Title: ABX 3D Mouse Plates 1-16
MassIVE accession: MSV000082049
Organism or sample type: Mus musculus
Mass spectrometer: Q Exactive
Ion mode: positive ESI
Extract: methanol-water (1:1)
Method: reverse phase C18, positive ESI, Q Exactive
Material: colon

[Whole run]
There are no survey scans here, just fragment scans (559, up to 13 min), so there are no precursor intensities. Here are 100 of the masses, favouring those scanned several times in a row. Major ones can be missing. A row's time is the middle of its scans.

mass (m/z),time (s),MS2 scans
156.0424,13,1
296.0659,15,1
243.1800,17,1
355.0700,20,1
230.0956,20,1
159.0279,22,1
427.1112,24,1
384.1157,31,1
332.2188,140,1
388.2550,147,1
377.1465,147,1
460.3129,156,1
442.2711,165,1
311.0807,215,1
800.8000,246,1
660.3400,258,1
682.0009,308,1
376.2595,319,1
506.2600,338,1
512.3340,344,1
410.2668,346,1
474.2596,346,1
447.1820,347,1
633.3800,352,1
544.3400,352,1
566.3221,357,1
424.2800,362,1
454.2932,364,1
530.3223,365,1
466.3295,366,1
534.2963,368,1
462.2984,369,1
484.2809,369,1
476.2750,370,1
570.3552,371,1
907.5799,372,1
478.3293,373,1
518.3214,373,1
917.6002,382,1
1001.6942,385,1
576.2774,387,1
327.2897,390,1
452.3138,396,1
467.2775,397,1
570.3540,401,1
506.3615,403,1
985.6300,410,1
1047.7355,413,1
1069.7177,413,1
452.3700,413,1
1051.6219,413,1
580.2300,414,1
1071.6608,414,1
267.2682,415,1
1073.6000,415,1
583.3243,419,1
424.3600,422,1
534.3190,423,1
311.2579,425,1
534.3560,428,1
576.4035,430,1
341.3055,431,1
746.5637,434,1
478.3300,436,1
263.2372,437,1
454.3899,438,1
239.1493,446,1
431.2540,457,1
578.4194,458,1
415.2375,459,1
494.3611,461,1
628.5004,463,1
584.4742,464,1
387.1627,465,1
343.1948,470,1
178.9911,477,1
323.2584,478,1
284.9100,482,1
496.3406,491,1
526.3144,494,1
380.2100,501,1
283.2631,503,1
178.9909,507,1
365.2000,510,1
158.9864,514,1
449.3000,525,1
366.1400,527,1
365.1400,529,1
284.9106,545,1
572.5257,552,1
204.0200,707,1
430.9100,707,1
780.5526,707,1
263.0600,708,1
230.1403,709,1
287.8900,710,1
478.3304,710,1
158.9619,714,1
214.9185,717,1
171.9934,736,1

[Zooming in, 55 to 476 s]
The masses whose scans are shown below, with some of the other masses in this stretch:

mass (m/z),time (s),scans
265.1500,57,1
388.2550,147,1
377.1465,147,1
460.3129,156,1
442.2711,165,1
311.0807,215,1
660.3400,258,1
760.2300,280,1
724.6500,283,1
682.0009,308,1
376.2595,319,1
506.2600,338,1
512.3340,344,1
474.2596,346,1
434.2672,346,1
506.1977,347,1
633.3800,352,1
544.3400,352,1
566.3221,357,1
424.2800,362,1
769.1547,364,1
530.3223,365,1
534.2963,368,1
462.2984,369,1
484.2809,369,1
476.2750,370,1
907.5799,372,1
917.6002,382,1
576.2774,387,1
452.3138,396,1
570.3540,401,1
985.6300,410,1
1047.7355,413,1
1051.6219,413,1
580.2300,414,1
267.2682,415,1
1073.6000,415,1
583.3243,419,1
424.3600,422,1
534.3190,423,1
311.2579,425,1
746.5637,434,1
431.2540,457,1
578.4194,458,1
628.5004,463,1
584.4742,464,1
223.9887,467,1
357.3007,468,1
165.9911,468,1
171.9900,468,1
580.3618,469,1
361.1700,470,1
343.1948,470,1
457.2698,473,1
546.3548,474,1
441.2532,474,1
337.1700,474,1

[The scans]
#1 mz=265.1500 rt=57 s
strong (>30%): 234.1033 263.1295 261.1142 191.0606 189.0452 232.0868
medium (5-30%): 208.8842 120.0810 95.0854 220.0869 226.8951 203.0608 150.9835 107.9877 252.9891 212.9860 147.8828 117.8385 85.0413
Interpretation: Low-mass fragments fit 120.0810 C8H10N+.

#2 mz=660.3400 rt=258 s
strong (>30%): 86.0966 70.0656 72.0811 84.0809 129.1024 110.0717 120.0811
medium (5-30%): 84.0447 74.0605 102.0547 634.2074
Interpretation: Tentative composition C31H51KN5O8+. This ion alone may not settle the call.

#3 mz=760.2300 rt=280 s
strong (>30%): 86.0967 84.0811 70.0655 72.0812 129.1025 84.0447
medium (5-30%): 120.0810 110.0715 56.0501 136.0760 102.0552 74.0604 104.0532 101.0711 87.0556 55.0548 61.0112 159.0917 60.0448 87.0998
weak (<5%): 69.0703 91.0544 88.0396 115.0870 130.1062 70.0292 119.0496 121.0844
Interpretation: Low-mass fragments fit 129.1025 C6H13N2O+, 86.0967 C5H12N+, 84.0811 C5H10N+, 72.0812 C4H10N+, 70.0655 C4H8N+. Commonly read as 86.0967 (leucine or isoleucine immonium), 84.0811 (lysine or pipecolate immonium), 70.0655 (proline immonium), though other structures fit.

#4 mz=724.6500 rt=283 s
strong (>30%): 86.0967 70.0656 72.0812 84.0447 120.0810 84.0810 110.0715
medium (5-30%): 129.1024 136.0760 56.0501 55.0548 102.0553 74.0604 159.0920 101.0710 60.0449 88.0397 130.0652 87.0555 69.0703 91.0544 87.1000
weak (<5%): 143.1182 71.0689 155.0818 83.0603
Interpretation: Low-mass fragments fit 120.0810 C8H10N+, 86.0967 C5H12N+, 84.0447 C4H6NO+, 72.0812 C4H10N+, 70.0656 C4H8N+. Commonly read as 120.0810 (phenylalanine immonium), 86.0967 (leucine or isoleucine immonium), 84.0447 (glutamate or glutamine fragment), though other structures fit.

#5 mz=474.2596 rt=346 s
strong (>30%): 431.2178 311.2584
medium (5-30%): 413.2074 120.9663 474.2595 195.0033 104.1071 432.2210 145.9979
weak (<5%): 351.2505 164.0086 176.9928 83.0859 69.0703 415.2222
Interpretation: A weak lead: LPE 16:1, C21H42NO7P, [M+Na]+.

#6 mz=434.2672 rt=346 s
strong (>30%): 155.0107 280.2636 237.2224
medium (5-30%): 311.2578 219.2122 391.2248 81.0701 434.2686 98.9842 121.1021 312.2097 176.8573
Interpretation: A weak lead: LPE 16:1, C21H42NO7P, [M+H-H2O]+. This ion alone may not settle the call.

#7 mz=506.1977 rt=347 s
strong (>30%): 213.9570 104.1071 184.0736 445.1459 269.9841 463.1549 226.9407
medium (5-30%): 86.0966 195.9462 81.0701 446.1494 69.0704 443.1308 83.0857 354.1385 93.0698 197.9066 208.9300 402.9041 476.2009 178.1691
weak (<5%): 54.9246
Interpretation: Low-mass fragments fit 104.1071 C5H14NO+, 86.0966 C5H12N+, 83.0857 C6H11+, 81.0701 C6H9+, 69.0704 C5H9+. Commonly read as 104.1071 (choline), though other structures fit.

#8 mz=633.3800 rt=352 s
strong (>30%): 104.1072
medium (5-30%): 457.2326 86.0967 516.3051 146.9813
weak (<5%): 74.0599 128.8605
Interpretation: Low-mass fragments fit 104.1072 C5H14NO+, 86.0967 C5H12N+. Commonly read as 104.1072 (choline), 86.0967 (leucine or isoleucine immonium), though other structures fit.

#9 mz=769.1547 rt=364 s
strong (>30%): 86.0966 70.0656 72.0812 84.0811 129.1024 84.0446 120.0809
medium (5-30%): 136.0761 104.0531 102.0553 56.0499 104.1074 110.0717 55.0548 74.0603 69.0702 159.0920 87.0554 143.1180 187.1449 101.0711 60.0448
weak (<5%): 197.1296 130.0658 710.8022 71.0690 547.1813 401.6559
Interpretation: Low-mass fragments fit 129.1024 C6H13N2O+, 86.0966 C5H12N+, 84.0811 C5H10N+, 72.0812 C4H10N+, 70.0656 C4H8N+. Commonly read as 86.0966 (leucine or isoleucine immonium), 84.0811 (lysine or pipecolate immonium), 70.0656 (proline immonium), though other structures fit.

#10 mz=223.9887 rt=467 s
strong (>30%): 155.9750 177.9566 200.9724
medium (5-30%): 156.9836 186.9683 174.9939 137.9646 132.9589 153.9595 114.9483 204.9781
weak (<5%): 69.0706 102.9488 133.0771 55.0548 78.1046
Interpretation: Likely inorganic or metal-containing ion.

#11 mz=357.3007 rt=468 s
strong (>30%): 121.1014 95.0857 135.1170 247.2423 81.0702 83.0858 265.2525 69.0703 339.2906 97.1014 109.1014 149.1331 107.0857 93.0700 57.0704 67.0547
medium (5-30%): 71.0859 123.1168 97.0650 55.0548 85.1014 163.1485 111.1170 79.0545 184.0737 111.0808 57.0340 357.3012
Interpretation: A weak lead: MG 18:1, C21H40O4, [M+H]+.

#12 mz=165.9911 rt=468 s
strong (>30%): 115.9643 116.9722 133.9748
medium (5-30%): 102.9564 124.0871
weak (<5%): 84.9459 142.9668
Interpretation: Likely inorganic or metal-containing ion.

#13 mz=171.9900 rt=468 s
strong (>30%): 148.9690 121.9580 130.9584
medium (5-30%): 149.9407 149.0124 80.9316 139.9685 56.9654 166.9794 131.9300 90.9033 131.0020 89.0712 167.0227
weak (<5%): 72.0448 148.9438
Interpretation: Likely inorganic or metal-containing ion.

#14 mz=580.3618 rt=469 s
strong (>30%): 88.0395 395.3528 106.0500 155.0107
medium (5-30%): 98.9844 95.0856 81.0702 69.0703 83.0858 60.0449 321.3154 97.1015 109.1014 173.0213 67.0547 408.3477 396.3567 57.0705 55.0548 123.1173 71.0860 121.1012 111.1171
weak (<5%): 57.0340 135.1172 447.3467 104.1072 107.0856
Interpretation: A weak lead: LPS 22:1, C28H54NO9P, [M+H]+.

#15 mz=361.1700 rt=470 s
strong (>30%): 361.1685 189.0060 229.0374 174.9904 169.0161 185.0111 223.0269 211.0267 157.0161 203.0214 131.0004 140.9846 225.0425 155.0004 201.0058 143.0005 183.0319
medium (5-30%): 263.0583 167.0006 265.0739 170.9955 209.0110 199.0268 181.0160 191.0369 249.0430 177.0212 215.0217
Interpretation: Probably not a sample metabolite as such: nickel adduct ion, NiC17H35O2S+.

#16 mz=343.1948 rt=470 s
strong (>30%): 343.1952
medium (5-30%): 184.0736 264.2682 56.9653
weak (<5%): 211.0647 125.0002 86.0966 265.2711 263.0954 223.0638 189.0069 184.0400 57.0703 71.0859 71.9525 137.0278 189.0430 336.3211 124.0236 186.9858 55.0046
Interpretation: Low-mass fragments fit 86.0966 C5H12N+, 57.0703 C4H9+.

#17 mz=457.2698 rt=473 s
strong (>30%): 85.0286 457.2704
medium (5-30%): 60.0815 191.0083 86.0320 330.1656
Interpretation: Tentative composition C22H43NaO6P+.
Chance of each structure for C22H43O6P [M+Na]+:
- CCCCCCCCCCCCCCCCCC(=O)OCC1COP(=O)(OC)O1 (in silico) 0.10
- something else 0.90

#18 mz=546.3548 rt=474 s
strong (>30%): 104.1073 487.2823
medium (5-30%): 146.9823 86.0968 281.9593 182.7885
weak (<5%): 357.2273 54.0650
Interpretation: A weak lead: LPC 18:0, C26H54NO7P, [M+Na]+.

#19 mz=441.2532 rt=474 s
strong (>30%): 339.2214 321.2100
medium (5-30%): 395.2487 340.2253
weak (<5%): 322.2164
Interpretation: Ranked ion formulas (unconfirmed): C21H37N4O4S+, score 0.30. Losses from the precursor: CH2O2 to 395.2487.

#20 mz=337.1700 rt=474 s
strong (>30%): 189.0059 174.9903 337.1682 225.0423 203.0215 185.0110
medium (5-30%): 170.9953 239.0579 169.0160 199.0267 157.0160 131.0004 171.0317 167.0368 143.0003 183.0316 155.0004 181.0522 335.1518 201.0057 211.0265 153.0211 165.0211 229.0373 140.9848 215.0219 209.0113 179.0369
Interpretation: Probably not a sample metabolite as such: nickel adduct ion, NiC15H35O2S+.

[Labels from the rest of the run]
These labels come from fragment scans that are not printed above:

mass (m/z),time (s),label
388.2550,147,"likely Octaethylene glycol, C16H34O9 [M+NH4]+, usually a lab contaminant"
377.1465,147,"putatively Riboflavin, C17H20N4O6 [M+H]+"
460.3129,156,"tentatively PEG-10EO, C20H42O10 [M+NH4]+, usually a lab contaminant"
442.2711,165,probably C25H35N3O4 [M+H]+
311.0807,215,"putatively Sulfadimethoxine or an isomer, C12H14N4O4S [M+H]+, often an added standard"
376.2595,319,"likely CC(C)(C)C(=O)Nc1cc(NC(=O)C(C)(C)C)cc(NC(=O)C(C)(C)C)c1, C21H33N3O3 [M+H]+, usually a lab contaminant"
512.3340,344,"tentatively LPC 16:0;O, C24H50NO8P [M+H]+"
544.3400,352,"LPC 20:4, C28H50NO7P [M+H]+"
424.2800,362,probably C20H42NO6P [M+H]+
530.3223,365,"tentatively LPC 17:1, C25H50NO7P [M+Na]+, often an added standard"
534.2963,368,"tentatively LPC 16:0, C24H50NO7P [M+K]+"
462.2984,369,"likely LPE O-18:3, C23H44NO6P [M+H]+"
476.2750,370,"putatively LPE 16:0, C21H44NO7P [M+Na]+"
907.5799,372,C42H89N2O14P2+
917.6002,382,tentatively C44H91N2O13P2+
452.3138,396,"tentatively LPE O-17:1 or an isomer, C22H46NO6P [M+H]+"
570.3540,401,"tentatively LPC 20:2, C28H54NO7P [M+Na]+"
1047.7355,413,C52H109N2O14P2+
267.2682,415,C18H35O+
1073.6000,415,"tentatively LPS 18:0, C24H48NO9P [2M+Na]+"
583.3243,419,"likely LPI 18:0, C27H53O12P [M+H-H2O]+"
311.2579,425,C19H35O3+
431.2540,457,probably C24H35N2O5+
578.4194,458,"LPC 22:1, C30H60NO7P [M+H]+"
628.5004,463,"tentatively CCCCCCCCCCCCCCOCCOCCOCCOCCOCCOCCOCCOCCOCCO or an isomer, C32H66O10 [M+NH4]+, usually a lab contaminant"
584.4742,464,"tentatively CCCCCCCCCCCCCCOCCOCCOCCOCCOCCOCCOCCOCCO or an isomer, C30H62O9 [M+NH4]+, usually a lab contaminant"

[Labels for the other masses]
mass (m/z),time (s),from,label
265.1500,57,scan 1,not assigned
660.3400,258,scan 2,tentatively C31H51KN5O8+
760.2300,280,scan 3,not assigned
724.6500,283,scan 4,not assigned
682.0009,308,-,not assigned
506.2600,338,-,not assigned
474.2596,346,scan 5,"tentatively LPE 16:1, C21H42NO7P [M+Na]+"
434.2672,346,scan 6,"tentatively LPE 16:1, C21H42NO7P [M+H-H2O]+"
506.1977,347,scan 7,not assigned
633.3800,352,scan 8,not assigned
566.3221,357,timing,probably [M+Na]+ of the molecule that gives 544.3400 (LPC 20:4)
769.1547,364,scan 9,not assigned
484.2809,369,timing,probably [M+Na]+ of the molecule that gives 462.2984 (likely LPE O-18:3)
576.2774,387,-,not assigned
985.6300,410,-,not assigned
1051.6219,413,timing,probably [2M+H]+ of the molecule that gives 1073.6000 (tentatively LPS 18:0)
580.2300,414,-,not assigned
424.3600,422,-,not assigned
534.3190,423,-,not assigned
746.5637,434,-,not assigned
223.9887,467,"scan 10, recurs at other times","probably an inorganic or metal-containing ion (perhaps background, or a peak's tail)"
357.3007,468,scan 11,"tentatively MG 18:1, C21H40O4 [M+H]+"
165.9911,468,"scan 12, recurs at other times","probably an inorganic or metal-containing ion (perhaps background, or a peak's tail)"
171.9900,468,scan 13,probably an inorganic or metal-containing ion
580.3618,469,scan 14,"tentatively LPS 22:1, C28H54NO9P [M+H]+"
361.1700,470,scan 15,probably a nickel adduct ion
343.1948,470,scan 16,not assigned
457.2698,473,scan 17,tentatively C22H43NaO6P+
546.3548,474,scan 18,"tentatively LPC 18:0, C26H54NO7P [M+Na]+"
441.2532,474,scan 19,not assigned
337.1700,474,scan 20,probably a nickel adduct ion

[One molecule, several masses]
- At 352 s, 2 masses probably come from one molecule, LPC 20:4 (C28H50NO7P): 544.3400 [M+H]+ and 566.3221 [M+Na]+.
- At 369 s, 2 masses probably come from one molecule, likely LPE O-18:3 (C23H44NO6P): 462.2984 [M+H]+ and 484.2809 [M+Na]+.
- At 415 s, 2 masses probably come from one molecule, tentatively LPS 18:0 (C24H48NO9P): 1073.6000 [2M+Na]+ and 1051.6219 [2M+H]+.